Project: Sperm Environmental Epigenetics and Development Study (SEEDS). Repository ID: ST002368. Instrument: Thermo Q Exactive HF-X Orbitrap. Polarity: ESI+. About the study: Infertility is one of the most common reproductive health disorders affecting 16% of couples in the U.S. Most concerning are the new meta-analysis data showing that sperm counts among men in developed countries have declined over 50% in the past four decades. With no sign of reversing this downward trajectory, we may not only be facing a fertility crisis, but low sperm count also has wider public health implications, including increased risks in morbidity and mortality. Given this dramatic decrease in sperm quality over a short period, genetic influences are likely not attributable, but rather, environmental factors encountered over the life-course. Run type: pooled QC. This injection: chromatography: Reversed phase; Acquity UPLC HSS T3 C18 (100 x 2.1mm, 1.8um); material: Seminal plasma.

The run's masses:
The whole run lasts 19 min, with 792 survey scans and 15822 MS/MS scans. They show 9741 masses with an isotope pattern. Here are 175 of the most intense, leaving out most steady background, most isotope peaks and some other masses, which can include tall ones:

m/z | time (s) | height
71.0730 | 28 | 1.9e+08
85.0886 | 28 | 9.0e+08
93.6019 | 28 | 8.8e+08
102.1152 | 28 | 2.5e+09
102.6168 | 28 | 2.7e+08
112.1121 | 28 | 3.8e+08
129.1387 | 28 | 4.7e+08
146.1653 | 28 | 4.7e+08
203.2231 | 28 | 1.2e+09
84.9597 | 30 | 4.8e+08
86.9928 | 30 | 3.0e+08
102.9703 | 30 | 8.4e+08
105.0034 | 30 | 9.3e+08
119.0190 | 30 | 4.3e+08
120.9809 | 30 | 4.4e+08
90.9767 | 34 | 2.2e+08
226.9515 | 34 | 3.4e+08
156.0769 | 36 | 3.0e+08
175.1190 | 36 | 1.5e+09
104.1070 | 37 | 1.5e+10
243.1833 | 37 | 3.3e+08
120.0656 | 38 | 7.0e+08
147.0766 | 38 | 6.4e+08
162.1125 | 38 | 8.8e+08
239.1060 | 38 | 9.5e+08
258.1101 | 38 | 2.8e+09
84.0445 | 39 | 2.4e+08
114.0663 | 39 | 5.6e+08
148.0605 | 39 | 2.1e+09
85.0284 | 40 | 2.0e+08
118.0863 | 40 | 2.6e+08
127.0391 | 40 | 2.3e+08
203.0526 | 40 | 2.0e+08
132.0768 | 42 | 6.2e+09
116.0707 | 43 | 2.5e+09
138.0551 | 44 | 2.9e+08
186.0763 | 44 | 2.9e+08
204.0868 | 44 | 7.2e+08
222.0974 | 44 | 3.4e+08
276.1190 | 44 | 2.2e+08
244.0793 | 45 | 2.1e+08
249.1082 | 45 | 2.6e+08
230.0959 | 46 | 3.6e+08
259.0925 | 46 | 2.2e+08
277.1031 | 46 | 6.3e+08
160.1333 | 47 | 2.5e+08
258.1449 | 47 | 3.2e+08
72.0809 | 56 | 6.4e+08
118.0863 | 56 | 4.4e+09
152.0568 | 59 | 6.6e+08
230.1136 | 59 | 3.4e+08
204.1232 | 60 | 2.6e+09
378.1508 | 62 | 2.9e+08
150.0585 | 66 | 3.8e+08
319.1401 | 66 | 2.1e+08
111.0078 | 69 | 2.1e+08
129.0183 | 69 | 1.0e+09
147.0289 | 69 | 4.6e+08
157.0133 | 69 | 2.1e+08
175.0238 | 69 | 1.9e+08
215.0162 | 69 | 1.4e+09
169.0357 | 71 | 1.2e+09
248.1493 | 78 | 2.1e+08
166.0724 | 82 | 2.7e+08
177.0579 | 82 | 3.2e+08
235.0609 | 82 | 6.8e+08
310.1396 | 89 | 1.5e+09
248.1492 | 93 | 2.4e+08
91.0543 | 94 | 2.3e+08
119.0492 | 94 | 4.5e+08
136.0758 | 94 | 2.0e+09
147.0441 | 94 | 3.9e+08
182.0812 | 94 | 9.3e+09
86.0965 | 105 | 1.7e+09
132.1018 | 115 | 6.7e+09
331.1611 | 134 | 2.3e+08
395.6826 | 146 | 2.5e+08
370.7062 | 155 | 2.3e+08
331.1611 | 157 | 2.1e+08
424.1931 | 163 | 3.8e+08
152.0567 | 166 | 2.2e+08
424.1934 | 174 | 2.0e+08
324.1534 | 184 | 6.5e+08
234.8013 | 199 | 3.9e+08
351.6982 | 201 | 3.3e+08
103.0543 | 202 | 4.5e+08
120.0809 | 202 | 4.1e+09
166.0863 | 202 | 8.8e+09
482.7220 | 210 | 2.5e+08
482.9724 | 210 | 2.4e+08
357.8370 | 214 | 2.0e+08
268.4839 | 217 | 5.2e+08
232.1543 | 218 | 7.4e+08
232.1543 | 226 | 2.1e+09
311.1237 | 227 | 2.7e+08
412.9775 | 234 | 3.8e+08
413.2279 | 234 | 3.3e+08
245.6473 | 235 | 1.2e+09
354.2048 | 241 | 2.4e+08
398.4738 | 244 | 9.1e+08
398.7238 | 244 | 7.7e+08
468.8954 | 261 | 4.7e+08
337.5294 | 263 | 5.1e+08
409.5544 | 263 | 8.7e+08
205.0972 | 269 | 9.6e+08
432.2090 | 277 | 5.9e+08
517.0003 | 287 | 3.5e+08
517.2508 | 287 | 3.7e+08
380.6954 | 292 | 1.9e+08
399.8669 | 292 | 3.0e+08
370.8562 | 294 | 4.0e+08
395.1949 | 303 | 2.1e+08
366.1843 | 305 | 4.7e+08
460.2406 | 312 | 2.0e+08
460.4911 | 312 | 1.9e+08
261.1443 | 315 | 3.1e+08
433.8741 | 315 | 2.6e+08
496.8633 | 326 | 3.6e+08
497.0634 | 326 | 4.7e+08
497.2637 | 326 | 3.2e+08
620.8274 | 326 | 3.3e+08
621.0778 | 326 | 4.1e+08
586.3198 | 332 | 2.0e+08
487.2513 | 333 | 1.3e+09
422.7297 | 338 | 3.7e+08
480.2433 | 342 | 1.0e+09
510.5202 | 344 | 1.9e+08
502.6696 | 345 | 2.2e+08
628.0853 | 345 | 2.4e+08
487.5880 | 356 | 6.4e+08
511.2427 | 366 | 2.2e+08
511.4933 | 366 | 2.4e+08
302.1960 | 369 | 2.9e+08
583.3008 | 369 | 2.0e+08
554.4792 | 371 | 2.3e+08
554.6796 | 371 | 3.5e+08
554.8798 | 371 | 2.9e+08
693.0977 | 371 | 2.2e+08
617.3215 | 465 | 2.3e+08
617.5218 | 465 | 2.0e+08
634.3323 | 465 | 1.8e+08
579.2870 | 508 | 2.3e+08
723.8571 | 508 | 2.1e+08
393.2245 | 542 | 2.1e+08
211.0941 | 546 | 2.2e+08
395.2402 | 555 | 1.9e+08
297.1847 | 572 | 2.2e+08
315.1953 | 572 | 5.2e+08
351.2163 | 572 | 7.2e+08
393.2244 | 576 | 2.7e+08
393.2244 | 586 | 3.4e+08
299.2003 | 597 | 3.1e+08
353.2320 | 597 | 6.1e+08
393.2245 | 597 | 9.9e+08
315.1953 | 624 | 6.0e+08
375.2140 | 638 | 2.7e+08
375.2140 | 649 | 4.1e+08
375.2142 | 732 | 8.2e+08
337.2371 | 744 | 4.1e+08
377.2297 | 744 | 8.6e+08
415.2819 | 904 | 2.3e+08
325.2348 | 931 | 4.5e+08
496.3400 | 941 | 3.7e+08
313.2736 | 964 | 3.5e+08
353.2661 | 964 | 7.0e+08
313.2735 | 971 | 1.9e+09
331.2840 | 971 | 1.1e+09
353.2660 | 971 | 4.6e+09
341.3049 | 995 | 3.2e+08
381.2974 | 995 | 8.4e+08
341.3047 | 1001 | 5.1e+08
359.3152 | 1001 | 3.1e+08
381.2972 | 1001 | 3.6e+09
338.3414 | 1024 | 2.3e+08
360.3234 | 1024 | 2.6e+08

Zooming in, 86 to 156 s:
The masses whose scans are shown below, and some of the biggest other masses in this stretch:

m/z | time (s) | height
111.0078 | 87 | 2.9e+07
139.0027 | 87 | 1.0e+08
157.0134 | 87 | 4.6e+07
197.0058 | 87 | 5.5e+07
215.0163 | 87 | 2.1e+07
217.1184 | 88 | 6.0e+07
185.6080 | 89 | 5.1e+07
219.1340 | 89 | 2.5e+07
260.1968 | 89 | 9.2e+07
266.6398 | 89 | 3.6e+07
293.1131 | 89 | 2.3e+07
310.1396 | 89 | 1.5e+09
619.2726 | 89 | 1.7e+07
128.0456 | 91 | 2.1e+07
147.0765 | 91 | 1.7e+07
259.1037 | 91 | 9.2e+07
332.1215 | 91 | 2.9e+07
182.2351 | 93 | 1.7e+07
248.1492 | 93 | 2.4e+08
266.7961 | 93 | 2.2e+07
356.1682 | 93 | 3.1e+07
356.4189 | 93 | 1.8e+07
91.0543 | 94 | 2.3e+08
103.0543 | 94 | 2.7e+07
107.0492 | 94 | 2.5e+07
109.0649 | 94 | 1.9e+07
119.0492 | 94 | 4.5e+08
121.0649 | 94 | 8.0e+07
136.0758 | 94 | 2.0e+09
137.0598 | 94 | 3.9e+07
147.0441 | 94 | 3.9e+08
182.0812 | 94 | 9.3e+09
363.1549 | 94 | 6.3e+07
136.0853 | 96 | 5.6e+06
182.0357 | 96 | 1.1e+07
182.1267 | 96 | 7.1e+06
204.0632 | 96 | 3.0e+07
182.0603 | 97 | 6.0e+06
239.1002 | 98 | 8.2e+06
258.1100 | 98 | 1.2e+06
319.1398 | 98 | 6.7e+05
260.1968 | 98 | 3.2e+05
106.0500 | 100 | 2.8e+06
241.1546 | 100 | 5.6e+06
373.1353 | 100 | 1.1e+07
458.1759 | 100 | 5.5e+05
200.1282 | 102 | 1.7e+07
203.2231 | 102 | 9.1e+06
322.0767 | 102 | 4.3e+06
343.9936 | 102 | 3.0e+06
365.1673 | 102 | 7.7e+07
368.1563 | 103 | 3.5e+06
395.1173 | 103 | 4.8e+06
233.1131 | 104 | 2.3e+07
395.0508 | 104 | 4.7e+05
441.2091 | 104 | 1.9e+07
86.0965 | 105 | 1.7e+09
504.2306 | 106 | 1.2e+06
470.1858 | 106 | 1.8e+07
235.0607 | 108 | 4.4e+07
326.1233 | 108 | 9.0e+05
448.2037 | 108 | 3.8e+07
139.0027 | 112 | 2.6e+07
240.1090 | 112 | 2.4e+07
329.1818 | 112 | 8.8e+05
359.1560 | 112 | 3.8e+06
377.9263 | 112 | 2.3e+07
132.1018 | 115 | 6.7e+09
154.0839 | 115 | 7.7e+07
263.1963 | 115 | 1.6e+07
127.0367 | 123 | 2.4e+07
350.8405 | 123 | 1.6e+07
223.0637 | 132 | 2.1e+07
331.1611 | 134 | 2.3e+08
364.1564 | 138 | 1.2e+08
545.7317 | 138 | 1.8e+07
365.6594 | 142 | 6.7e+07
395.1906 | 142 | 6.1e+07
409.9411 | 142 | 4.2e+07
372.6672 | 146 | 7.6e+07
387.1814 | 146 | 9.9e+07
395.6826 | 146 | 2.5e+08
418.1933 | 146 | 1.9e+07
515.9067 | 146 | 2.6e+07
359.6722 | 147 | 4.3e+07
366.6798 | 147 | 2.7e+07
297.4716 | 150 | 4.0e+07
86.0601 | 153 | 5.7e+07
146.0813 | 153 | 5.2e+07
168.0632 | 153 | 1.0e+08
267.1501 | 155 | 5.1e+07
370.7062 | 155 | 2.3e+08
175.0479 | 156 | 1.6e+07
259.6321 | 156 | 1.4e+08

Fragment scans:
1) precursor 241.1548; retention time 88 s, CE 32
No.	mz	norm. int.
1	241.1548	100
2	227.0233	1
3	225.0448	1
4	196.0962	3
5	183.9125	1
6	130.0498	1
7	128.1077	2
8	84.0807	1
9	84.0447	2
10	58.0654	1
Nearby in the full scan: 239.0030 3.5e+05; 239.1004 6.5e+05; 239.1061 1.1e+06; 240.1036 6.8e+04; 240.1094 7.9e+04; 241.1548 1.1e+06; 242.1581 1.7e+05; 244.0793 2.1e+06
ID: Ion formula C12H21N2O3+; adduct and structure open.
Peak assignments: 58.0654 C3H8N+ (C9H13NO3 lost); 84.0447 C4H6NO+ (C8H15NO2 lost); 84.0807 C5H10N+ (C7H11NO3 lost); 128.1077 C7H14NO+ (C5H7NO2 lost); 130.0498 C5H8NO3+ (C7H13N lost); 196.0962 C10H14NO3+ (C2H7N lost); 241.1548 precursor

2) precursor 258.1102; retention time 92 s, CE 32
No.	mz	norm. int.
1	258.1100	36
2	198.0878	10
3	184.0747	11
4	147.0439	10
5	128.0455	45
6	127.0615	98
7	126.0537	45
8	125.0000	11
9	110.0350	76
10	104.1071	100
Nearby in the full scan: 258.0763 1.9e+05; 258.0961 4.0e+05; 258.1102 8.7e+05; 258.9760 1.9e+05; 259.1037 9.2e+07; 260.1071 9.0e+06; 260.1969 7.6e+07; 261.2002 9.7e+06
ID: Fragments with one fitting formula: 110.0350 C4H4N3O+, 104.1071 C5H14NO+. Commonly read as 104.1071 (choline), though other structures fit. Formula: undetermined. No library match.

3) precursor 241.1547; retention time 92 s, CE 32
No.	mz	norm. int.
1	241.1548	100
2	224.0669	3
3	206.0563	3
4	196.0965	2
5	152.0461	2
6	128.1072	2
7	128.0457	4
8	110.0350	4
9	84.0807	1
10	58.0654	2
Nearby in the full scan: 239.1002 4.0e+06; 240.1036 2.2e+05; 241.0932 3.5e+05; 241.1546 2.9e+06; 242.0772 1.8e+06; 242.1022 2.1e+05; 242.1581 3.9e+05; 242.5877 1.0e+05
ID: Tentative composition C12H21N2O3+. A better scan would help confirm this.

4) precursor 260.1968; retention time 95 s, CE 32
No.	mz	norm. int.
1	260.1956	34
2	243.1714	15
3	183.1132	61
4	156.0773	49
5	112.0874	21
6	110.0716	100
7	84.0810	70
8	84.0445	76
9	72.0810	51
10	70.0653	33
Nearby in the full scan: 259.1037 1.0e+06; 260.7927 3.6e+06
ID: Ion formula C12H26N3O3+; adduct and structure open. A better scan would help confirm this.
Peak assignments: 70.0653 C4H8N+ (C8H18N2O3 lost); 72.0810 C4H10N+ (C8H16N2O3 lost); 84.0445 C4H6NO+ (C8H20N2O2 lost); 84.0810 C5H10N+ (C7H16N2O3 lost); 110.0716 C5H8N3+; 112.0874 C5H10N3+ (C7H16O3 lost); 183.1132 C9H15N2O2+; 243.1714 C12H23N2O3+ (NH3 lost); 260.1956 precursor

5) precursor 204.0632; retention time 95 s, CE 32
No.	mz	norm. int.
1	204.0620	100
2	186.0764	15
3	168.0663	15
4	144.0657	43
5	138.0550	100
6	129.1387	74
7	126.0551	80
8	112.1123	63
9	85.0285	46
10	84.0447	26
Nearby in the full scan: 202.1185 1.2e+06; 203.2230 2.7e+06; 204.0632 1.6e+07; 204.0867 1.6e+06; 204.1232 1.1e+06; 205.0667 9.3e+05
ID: Ion formula C9H11NNaO3+; adduct and structure open. This ion alone may not settle the call.
Peak assignments: 84.0447 C4H6NO+ (C5H5NaO2 lost); 85.0285 C4H5O2+ (C5H6NNaO lost); 126.0551 C6H8NO2+ (C3H3NaO lost); 138.0550 C7H8NO2+ (C2H3NaO lost); 144.0657 C6H10NO3+ (C3HNa lost); 168.0663 C8H10NO3+ (CHNa lost); 204.0620 precursor

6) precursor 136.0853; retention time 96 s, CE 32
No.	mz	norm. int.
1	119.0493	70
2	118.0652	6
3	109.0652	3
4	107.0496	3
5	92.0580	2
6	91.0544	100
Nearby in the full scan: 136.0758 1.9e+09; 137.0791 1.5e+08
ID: Fragments with one fitting formula: 91.0544 C7H7+. Commonly read as 91.0544 (benzyl or tropylium), though other structures fit. Formula: undetermined. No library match. The spectrum may be mixed.

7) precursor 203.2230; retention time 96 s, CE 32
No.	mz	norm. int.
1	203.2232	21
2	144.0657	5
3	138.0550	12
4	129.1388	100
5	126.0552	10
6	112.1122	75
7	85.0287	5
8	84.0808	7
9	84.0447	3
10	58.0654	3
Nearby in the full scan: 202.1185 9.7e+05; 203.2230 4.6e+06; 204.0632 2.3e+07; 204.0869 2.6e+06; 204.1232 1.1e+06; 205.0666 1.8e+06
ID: [M+H]+, C10H26N4, NCCCNCCCCNCCCN, Spermine [level 2]. Compound class: Organic nitrogen compounds > Organonitrogen compounds.
Peak assignments: 58.0654 C3H8N+ (C7H19N3 lost); 84.0808 C5H10N+; 129.1388 C7H17N2+ (*CCCCNCCCN); 203.2232 precursor

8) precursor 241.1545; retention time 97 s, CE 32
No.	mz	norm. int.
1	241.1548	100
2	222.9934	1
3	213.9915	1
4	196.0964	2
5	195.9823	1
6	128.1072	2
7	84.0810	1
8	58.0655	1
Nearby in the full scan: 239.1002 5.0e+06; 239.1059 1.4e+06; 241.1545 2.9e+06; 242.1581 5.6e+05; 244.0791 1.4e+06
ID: Ion formula C12H21N2O3+; adduct and structure open.
Peak assignments: 58.0655 C3H8N+ (C9H13NO3 lost); 84.0810 C5H10N+ (C7H11NO3 lost); 128.1072 C7H14NO+ (C5H7NO2 lost); 196.0964 C10H14NO3+ (C2H7N lost); 241.1548 precursor

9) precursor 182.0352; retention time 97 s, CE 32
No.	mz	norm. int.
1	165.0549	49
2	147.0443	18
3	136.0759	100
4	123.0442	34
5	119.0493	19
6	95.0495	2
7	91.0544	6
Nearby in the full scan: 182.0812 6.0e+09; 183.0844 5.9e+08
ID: Fragments with one fitting formula: 91.0544 C7H7+. Formula: undetermined. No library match. The spectrum may be mixed.

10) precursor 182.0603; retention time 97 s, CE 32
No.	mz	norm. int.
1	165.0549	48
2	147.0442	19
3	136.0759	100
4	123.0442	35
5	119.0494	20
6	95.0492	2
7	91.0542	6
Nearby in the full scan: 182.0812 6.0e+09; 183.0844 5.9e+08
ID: Formula: undetermined. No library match. The spectrum may be mixed.

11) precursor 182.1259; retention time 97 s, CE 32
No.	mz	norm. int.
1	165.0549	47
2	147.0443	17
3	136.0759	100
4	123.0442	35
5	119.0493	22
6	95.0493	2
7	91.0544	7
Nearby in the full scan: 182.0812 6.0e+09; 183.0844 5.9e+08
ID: Formula: undetermined. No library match. The spectrum may be mixed.

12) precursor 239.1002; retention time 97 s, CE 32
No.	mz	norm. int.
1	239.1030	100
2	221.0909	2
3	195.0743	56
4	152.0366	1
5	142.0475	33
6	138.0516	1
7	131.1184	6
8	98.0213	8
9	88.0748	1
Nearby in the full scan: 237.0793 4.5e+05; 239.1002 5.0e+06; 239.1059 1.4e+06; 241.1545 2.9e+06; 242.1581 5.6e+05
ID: Candidate ion formulas, none certain: C9H16N2NaO4+, score 0.51. The first would be C9H16N2O4 as [M+Na]+. Under C9H16N2NaO4+: assigned ions: 195.0743 C7H12N2NaO3+, 142.0475 C4H9NNaO3+, 131.1184 C6H15N2O+, 98.0213 C2H5NNaO2+. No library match.

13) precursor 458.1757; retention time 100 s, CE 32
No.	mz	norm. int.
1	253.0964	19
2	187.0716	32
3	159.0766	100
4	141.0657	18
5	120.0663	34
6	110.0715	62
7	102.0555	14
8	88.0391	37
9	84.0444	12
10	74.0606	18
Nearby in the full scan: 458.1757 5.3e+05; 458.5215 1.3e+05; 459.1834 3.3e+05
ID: Fragments with one fitting formula: 159.0766 C6H11N2O3+, 141.0657 C6H9N2O2+, 110.0715 C5H8N3+, 102.0555 C4H8NO2+, 88.0391 C3H6NO2+, 84.0444 C4H6NO+, 74.0606 C3H8NO+. Commonly read as 110.0715 (histidine immonium), though other structures fit. Formula: undetermined. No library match.

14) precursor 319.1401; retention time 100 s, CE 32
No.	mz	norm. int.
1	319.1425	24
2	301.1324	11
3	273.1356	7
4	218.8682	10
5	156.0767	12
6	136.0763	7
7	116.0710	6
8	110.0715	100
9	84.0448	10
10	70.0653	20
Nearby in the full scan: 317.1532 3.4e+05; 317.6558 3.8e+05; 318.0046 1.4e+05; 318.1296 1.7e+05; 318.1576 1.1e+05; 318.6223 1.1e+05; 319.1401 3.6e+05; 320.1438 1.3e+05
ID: Tentatively histidyltyrosine, NC(Cc1cnc[nH]1)C(=O)NC(Cc1ccc(O)cc1)C(=O)O or a related isomer (C15H18N4O4, [M+H]+).
Peak assignments: 70.0653 C4H8N+; 84.0448 C4H6NO+; 110.0715 C5H8N3+; 116.0710 C5H10NO2+; 136.0763 C8H10NO+ (C7H9N3O3 lost); 156.0767 C6H10N3O2+ (C9H9NO2 lost); 273.1356 C14H17N4O2+ (CH2O2 lost); 319.1425 precursor
Structure candidates for C15H18N4O4 [M+H]+, most likely first: histidyltyrosine, NC(Cc1cnc[nH]1)C(=O)NC(Cc1ccc(O)cc1)C(=O)O (0.35); other (0.65)

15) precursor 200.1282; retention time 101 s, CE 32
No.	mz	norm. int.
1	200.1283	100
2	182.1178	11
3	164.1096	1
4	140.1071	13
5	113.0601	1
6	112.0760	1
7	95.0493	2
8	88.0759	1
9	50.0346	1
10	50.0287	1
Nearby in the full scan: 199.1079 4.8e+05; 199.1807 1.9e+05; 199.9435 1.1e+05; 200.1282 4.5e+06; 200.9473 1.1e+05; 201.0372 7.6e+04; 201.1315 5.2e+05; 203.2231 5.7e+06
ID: C10H18NO3+; most likely C10H17NO3 as [M+H]+. No structure assigned.
Peak assignments: 88.0759 C4H10NO+ (C6H8O2 lost); 95.0493 C6H7O+ (C4H11NO2 lost); 112.0760 C6H10NO+ (C4H8O2 lost); 113.0601 C6H9O2+ (C4H9NO lost); 140.1071 C8H14NO+ (C2H4O2 lost); 182.1178 C10H16NO2+ (H2O lost); 200.1283 precursor
Structure candidates for C10H17NO3 [M+H]+, most likely first: O=C(O)CC1(O)CCN2CCCC2C1 (0.15); other (0.85)

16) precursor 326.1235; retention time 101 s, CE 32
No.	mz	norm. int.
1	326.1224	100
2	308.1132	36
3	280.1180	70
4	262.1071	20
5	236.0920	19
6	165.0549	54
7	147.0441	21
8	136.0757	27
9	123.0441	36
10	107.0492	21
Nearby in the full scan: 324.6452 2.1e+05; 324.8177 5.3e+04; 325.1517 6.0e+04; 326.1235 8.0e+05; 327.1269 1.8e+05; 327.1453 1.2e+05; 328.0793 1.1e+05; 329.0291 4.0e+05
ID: Ion formula C15H20NO7+; adduct and structure open. Class: Carboxylic acids and derivatives.
Peak assignments: 107.0492 C7H7O+; 123.0441 C7H7O2+; 136.0757 C8H10NO+ (C7H10O6 lost); 147.0441 C9H7O2+ (C6H13NO5 lost); 165.0549 C9H9O3+ (C6H11NO4 lost); 236.0920 C12H14NO4+ (C3H6O3 lost); 262.1071 C14H16NO4+ (CH2O2 + H2O lost); 280.1180 C14H18NO5+ (CH2O2 lost); 308.1132 C15H18NO6+ (H2O lost); 326.1224 precursor

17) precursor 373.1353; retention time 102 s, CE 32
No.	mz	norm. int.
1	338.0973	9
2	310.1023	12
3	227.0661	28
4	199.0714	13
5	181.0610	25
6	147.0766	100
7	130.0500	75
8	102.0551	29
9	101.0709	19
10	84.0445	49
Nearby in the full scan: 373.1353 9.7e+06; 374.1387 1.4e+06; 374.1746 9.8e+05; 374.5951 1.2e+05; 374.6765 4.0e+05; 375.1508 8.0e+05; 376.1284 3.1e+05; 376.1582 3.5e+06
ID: Ion formula C14H21N4O8+; adduct and structure open.
Peak assignments: 84.0445 C4H6NO+; 101.0709 C4H9N2O+; 102.0551 C4H8NO2+; 130.0500 C5H8NO3+; 147.0766 C5H11N2O3+; 181.0610 C8H9N2O3+ (C6H12N2O5 lost); 199.0714 C8H11N2O4+ (C6H10N2O4 lost); 227.0661 C9H11N2O5+ (C5H10N2O3 lost); 338.0973 C14H16N3O7+ (H2O + NH3 lost)

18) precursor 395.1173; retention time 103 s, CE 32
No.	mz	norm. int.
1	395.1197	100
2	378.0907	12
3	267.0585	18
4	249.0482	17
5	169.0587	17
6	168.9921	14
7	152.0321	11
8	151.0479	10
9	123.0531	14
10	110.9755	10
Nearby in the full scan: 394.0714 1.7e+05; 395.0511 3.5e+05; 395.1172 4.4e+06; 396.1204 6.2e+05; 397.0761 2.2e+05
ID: C14H20N4NaO8+; most likely C14H20N4O8 as [M+Na]+. No structure assigned.
Peak assignments: 123.0531 C4H8N2NaO+; 151.0479 C5H8N2NaO2+; 152.0321 C5H7NNaO3+; 169.0587 C5H10N2NaO3+; 249.0482 C9H10N2NaO5+ (C5H10N2O3 lost); 267.0585 C9H12N2NaO6+ (C5H8N2O2 lost); 378.0907 C14H17N3NaO8+ (NH3 lost); 395.1197 precursor
Structure candidates for C14H20N4O8 [M+Na]+, most likely first: NC(=O)CCC(NC(=O)C(CC(=O)O)NC(=O)C1CCC(=O)N1)C(=O)O (in silico) (0.13); other (0.87)

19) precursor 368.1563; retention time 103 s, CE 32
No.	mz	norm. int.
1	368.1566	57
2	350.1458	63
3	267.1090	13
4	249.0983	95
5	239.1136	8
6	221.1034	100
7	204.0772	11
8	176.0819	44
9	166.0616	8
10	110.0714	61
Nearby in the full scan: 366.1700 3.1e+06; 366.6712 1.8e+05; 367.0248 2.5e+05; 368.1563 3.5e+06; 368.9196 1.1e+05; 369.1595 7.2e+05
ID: Ion formula C15H22N5O6+; adduct and structure open. Class: Polypeptides.
Peak assignments: 110.0714 C5H8N3+; 166.0616 C7H8N3O2+; 176.0819 C9H10N3O+ (C6H12N2O5 lost); 204.0772 C10H10N3O2+ (C5H12N2O4 lost); 221.1034 C10H13N4O2+ (C5H9NO4 lost); 239.1136 C10H15N4O3+ (C5H7NO3 lost); 249.0983 C11H13N4O3+ (C4H9NO3 lost); 267.1090 C11H15N4O4+ (C4H7NO2 lost); 350.1458 C15H20N5O5+ (H2O lost); 368.1566 precursor
Structure candidates, most likely first: CC(O)C(NC(=O)C(Cc1cnc[nH]1)NC(=O)C(N)CCC(=O)O)C(=O)O as [M+H-H2O]+ (0.18); O=C1CCC(C(=O)NC(Cc2cnc[nH]2)C(=O)NC(CCO)C(=O)O)N1 as [M+H]+ (in silico) (0.03); other (0.79)

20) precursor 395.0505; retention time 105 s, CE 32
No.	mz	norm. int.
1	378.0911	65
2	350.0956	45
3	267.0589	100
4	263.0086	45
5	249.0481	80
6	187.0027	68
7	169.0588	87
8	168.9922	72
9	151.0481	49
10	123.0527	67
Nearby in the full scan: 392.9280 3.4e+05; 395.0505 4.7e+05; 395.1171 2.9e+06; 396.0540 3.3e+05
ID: Losses from the precursor: C5H8O4 to 263.0086. Formula: undetermined. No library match. The spectrum may be mixed.

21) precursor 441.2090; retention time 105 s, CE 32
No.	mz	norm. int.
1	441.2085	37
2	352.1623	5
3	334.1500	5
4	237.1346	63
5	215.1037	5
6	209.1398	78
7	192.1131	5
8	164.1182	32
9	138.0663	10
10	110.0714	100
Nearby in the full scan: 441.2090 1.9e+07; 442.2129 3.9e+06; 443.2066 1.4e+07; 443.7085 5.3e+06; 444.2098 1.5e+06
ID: C18H29N6O7+; most likely C18H28N6O7 as [M+H]+. No structure assigned. Class: Polypeptides.
Peak assignments: 110.0714 C5H8N3+; 138.0663 C6H8N3O+; 164.1182 C9H14N3+; 192.1131 C10H14N3O+; 209.1398 C10H17N4O+; 237.1346 C11H17N4O2+; 334.1500 C15H20N5O4+ (C3H9NO3 lost); 352.1623 C15H22N5O5+ (C3H7NO2 lost); 441.2085 precursor
Structure candidates for C18H28N6O7 [M+H]+, most likely first: CC(NC(=O)C(CC(=O)O)NC(=O)C(NC(=O)C(N)Cc1cnc[nH]1)C(C)C)C(=O)O (in silico) (0.21); other (0.79)

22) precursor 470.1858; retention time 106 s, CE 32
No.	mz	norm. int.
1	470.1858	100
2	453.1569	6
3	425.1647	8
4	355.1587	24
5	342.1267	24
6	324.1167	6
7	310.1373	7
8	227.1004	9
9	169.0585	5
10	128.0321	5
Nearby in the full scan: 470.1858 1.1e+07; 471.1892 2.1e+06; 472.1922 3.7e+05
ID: C17H29N5NaO9+; most likely C17H29N5O9 as [M+Na]+. No structure assigned.
Peak assignments: 128.0321 C3H7NNaO3+; 169.0585 C5H10N2NaO3+; 227.1004 C8H16N2NaO4+; 310.1373 C12H21N3NaO5+ (C5H8N2O4 lost); 324.1167 C12H19N3NaO6+ (C5H10N2O3 lost); 355.1587 C13H24N4NaO6+ (C4H5NO3 lost); 425.1647 C16H26N4NaO8+ (CH3NO lost); 470.1858 precursor
Structure candidates for C17H29N5O9 [M+Na]+, most likely first: CC(C)C(NC(=O)C(N)CC(=O)O)C(=O)NC(CO)C(=O)NC(CCC(N)=O)C(=O)O (in silico) (0.14); other (0.86)

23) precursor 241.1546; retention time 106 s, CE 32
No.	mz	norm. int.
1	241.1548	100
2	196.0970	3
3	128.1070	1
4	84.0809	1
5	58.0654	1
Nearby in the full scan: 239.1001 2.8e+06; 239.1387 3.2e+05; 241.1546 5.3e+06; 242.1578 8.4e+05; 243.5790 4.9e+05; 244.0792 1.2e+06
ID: Ion formula C12H21N2O3+; adduct and structure open.
Peak assignments: 58.0654 C3H8N+ (C9H13NO3 lost); 84.0809 C5H10N+ (C7H11NO3 lost); 128.1070 C7H14NO+ (C5H7NO2 lost); 196.0970 C10H14NO3+ (C2H7N lost); 241.1548 precursor
Structure candidates for C12H20N2O3 [M+H]+, most likely first: prop-2-enoyl 3-(dimethylamino)-2-pyrrolidin-1-ylpropanoate, C=CC(=O)OC(=O)C(CN(C)C)N1CCCC1 (0.06); CCC1NC(=O)C(C)N(C2CCOC2C)C1=O (0.04); other (0.90)

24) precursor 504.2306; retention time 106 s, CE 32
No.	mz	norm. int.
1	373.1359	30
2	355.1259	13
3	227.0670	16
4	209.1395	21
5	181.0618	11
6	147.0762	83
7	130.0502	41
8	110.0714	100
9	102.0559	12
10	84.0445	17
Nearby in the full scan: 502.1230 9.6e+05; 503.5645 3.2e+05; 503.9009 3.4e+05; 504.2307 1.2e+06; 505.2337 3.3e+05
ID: C20H34N5O10+; most likely C20H33N5O10 as [M+H]+. No structure assigned.
Peak assignments: 84.0445 C4H6NO+; 102.0559 C4H8NO2+; 110.0714 C5H8N3+; 130.0502 C5H8NO3+; 147.0762 C5H11N2O3+; 181.0618 C8H9N2O3+; 227.0670 C9H11N2O5+; 355.1259 C14H19N4O7+ (C6H15NO3 lost); 373.1359 C14H21N4O8+ (C6H13NO2 lost)

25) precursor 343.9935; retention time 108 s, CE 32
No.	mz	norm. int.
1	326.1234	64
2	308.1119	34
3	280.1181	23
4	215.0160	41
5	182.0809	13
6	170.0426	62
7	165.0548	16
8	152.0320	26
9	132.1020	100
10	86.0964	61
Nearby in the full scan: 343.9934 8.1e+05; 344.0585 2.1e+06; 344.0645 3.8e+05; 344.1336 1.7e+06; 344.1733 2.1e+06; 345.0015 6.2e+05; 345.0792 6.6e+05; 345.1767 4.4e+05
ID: Fragments with one fitting formula: 132.1020 C6H14NO2+, 86.0964 C5H12N+. Formula: undetermined. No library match. The spectrum may be mixed.

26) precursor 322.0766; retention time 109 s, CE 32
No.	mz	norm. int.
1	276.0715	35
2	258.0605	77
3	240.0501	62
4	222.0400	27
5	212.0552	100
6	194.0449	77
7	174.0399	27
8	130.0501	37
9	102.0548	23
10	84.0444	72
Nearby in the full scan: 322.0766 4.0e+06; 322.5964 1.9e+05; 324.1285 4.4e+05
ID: Ion formula C11H16NO10+; adduct and structure open.
Peak assignments: 84.0444 C4H6NO+; 102.0548 C4H8NO2+; 130.0501 C5H8NO3+ (C6H8O7 lost); 174.0399 C6H8NO5+ (C5H8O5 lost); 194.0449 C9H8NO4+; 212.0552 C9H10NO5+ (C2H6O5 lost); 222.0400 C10H8NO5+; 240.0501 C10H10NO6+; 258.0605 C10H12NO7+ (CH2O2 + H2O lost); 276.0715 C10H14NO8+ (CH2O2 lost)

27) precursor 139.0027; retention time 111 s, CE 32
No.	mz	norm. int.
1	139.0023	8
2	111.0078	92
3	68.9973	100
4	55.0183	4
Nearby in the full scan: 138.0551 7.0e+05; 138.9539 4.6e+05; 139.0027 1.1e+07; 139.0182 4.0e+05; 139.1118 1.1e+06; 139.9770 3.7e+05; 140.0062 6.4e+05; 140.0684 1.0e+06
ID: Ion formula C6H3O4+; adduct and structure open.
Peak assignments: 55.0183 C3H3O+ (C3O3 lost); 68.9973 C3HO2+ (C3H2O2 lost); 111.0078 C5H3O3+ (CO lost); 139.0023 precursor
Structure candidates for C6H4O5 [M+H-H2O]+, most likely first: 2-hydroxy-6-oxopyran-4-carboxylic acid, O=C(O)c1cc(O)oc(=O)c1 (0.05); 4-hydroxy-6-oxopyran-3-carboxylic acid, O=C(O)c1coc(=O)cc1O (0.05); 4-hydroxy-6-oxopyran-2-carboxylic acid, O=C(O)c1cc(O)cc(=O)o1 (0.04); other (0.86)

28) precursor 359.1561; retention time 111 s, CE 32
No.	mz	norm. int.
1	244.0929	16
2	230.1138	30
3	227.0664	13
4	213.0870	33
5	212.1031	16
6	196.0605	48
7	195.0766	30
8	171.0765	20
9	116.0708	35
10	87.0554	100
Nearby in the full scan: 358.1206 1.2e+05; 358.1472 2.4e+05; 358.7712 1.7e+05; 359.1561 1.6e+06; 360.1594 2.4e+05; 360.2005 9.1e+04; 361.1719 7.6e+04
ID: C14H23N4O7+; most likely C14H22N4O7 as [M+H]+. No structure assigned.
Peak assignments: 87.0554 C3H7N2O+; 116.0708 C5H10NO2+; 171.0765 C7H11N2O3+ (C7H12N2O4 lost); 195.0766 C9H11N2O3+ (C5H12N2O4 lost); 196.0605 C9H10NO4+ (C5H13N3O3 lost); 212.1031 C9H14N3O3+ (C5H9NO4 lost); 213.0870 C9H13N2O4+ (C5H10N2O3 lost); 227.0664 C9H11N2O5+ (C5H12N2O2 lost); 230.1138 C9H16N3O4+ (C5H7NO3 lost); 244.0929 C9H14N3O5+ (C5H9NO2 lost)
Structure candidates for C14H22N4O7 [M+H]+, most likely first: Glu-Asn-Pro, NC(=O)CC(NC(=O)C(N)CCC(=O)O)C(=O)N1CCCC1C(=O)O (0.07); NC(=O)CC(NC(=O)CCC(N)C(=O)O)C(=O)N1CCCC1C(=O)O (in silico) (0.06); other (0.87)

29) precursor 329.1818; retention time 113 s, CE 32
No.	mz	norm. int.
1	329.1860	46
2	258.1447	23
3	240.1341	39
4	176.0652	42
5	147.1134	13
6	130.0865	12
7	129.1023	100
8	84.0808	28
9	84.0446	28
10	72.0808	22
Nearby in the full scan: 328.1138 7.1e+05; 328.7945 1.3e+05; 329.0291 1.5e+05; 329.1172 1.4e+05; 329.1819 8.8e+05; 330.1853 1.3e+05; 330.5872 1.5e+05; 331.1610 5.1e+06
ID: Ion formula C14H25N4O5+; adduct and structure open.
Peak assignments: 72.0808 C4H10N+; 84.0446 C4H6NO+; 84.0808 C5H10N+; 129.1023 C6H13N2O+; 130.0865 C6H12NO2+ (C8H13N3O3 lost); 147.1134 C6H15N2O2+ (C8H10N2O3 lost); 240.1341 C11H18N3O3+ (C3H7NO2 lost); 258.1447 C11H20N3O4+ (C3H5NO lost); 329.1860 precursor

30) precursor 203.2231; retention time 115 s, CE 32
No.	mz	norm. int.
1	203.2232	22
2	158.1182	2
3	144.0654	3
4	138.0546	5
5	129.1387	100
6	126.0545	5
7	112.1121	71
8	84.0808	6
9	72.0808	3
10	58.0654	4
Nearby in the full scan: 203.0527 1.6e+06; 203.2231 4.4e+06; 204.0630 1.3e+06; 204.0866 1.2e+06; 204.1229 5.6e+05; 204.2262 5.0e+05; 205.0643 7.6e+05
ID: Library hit: Spermine; C10H26N4; [M+H]+; NCCCNCCCCNCCCN. Belongs to Organic nitrogen compounds > Organonitrogen compounds.
Peak assignments: 58.0654 C3H8N+ (C7H19N3 lost); 72.0808 C4H10N+ (C6H17N3 lost); 84.0808 C5H10N+; 129.1387 C7H17N2+ (*CCCCNCCCN); 203.2232 precursor

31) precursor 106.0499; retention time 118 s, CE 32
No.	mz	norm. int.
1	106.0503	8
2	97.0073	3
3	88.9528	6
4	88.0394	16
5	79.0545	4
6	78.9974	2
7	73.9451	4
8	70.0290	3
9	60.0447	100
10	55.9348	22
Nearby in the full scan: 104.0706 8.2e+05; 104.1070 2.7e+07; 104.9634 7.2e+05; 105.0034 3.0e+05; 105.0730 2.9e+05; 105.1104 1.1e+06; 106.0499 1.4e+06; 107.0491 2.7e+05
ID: [M+H]+ of C3H7NO3, probably SERINE, NC(CO)C(=O)O. Class: Carboxylic acids and derivatives.
Peak assignments: 60.0447 C2H6NO+ (CH2O2 lost); 88.0394 C3H6NO2+ (H2O lost); 106.0503 precursor
Structure candidates for C3H7NO3 [M+H]+, most likely first: SERINE, NC(CO)C(=O)O (0.85); other (0.15)

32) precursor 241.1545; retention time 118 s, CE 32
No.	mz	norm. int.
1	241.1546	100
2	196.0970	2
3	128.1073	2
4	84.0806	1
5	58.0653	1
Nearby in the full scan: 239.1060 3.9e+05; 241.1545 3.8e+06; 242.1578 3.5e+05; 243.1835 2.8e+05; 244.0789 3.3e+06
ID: Ion formula C12H21N2O3+; adduct and structure open.
Peak assignments: 58.0653 C3H8N+ (C9H13NO3 lost); 84.0806 C5H10N+ (C7H11NO3 lost); 128.1073 C7H14NO+ (C5H7NO2 lost); 196.0970 C10H14NO3+ (C2H7N lost); 241.1546 precursor

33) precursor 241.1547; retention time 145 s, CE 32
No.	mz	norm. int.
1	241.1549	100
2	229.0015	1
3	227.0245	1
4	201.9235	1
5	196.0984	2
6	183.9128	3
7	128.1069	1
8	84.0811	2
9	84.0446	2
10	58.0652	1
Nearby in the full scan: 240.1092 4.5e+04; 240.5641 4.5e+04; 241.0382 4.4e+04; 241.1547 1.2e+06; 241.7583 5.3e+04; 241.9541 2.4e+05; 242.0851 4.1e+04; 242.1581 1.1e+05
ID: Tentative composition C12H21N2O3+.

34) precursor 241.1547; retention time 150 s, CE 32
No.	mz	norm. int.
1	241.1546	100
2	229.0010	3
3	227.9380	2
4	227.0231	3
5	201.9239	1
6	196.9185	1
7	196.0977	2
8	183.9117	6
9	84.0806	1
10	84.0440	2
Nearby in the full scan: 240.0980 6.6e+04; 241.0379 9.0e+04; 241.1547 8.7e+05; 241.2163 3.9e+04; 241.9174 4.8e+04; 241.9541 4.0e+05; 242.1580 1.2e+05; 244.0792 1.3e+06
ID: Tentative composition C12H21N2O3+. A better scan would help confirm this.

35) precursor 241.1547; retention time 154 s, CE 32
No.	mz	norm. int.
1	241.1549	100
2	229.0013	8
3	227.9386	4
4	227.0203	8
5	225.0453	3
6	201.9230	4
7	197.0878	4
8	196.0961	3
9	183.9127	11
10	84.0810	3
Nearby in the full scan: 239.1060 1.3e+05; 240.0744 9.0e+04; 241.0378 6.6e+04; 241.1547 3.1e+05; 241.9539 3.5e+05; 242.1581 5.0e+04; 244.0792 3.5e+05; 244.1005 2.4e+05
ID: Tentative composition C12H21N2O3+. A better scan would help confirm this.

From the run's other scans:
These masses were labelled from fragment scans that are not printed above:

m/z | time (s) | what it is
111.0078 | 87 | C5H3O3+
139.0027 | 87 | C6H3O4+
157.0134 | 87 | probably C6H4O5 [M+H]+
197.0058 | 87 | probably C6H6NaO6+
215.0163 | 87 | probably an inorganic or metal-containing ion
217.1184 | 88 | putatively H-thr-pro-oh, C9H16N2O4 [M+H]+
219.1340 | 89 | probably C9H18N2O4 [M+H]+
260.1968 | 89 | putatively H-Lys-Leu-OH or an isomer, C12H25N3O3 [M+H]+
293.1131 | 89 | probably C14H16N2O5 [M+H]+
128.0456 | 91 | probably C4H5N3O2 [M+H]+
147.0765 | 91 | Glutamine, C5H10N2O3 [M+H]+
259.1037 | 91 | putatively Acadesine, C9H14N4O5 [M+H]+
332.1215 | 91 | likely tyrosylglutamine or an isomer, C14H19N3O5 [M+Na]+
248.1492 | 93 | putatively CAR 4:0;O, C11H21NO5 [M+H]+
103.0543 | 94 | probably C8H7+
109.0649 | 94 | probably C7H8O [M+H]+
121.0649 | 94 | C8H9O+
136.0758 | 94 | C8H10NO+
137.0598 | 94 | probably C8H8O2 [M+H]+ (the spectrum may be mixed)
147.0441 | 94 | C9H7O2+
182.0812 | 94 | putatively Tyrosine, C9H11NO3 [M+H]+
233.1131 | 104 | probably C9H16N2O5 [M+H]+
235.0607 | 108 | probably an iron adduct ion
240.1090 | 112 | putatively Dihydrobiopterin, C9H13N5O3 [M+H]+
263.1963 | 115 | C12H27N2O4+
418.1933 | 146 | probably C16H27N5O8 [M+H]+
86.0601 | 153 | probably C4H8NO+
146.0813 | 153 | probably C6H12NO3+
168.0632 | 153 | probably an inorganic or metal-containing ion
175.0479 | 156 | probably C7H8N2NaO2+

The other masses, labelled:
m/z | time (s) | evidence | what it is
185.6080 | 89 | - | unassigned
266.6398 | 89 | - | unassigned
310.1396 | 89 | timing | probably [M+H]+ of the molecule that gives 332.1215 (likely tyrosylglutamine or an isomer)
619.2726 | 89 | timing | probably [2M+H]+ of the molecule that gives 332.1215 (likely tyrosylglutamine or an isomer)
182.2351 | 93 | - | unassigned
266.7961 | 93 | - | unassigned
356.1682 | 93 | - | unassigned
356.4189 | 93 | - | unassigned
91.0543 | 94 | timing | probably [M+H-H2O]+ of the molecule that gives 109.0649 (C7H8O)
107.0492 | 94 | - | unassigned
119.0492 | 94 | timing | probably [M+H-H2O]+ of the molecule that gives 137.0598 (C8H8O2)
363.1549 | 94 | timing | probably [2M+H]+ of the molecule that gives 182.0812 (putatively Tyrosine)
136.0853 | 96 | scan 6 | unassigned
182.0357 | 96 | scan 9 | unassigned
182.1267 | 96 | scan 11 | unassigned
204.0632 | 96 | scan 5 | probably C9H11NNaO3+
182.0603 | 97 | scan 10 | unassigned
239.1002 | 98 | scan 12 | unassigned
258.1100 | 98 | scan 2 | unassigned
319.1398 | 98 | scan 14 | tentatively histidyltyrosine or an isomer, C15H18N4O4 [M+H]+
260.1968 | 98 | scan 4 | probably C12H26N3O3+
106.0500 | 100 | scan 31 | likely SERINE, C3H7NO3 [M+H]+
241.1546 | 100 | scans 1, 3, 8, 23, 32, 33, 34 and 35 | C12H21N2O3+
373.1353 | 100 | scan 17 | C14H21N4O8+
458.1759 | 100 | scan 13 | unassigned
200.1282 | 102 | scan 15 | probably C10H17NO3 [M+H]+
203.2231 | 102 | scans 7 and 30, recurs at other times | putatively Spermine, C10H26N4 [M+H]+ (perhaps background, or a peak's tail)
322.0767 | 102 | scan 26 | C11H16NO10+
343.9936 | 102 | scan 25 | unassigned
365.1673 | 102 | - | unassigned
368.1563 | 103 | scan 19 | C15H22N5O6+
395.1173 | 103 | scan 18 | probably C14H20N4O8 [M+Na]+
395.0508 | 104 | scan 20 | unassigned
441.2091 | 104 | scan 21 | probably C18H28N6O7 [M+H]+
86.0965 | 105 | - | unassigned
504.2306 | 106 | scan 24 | probably C20H33N5O10 [M+H]+
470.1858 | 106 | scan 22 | probably C17H29N5O9 [M+Na]+
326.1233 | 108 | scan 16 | C15H20NO7+
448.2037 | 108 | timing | probably [M+H]+ of the molecule that gives 470.1858 (C17H29N5O9)
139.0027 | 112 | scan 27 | C6H3O4+
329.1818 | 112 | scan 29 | C14H25N4O5+
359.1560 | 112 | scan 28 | probably C14H22N4O7 [M+H]+
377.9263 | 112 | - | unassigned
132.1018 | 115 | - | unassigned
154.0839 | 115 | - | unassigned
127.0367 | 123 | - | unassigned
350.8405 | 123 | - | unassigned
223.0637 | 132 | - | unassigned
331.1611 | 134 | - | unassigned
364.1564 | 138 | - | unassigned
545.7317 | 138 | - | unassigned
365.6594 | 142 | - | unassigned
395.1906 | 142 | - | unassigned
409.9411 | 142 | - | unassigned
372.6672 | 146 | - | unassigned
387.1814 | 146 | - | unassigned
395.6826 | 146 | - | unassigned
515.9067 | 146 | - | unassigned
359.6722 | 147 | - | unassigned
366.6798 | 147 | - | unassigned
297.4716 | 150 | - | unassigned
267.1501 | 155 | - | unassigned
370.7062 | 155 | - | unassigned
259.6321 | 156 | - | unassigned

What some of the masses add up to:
- At 91 s, 3 masses probably come from one molecule, likely tyrosylglutamine or an isomer (C14H19N3O5): 332.1215 [M+Na]+, 310.1396 [M+H]+ and 619.2726 [2M+H]+.
- At 94 s, 2 masses probably come from one molecule, putatively Tyrosine (C9H11NO3): 182.0812 [M+H]+ and 363.1549 [2M+H]+.
- At 94 s, 2 masses probably come from one molecule, C8H8O2: 137.0598 [M+H]+ and 119.0492 [M+H-H2O]+.
- At 94 s, 2 masses probably come from one molecule, C7H8O: 109.0649 [M+H]+ and 91.0543 [M+H-H2O]+.
- At 106 s, 2 masses probably come from one molecule, C17H29N5O9: 470.1858 [M+Na]+ and 448.2037 [M+H]+.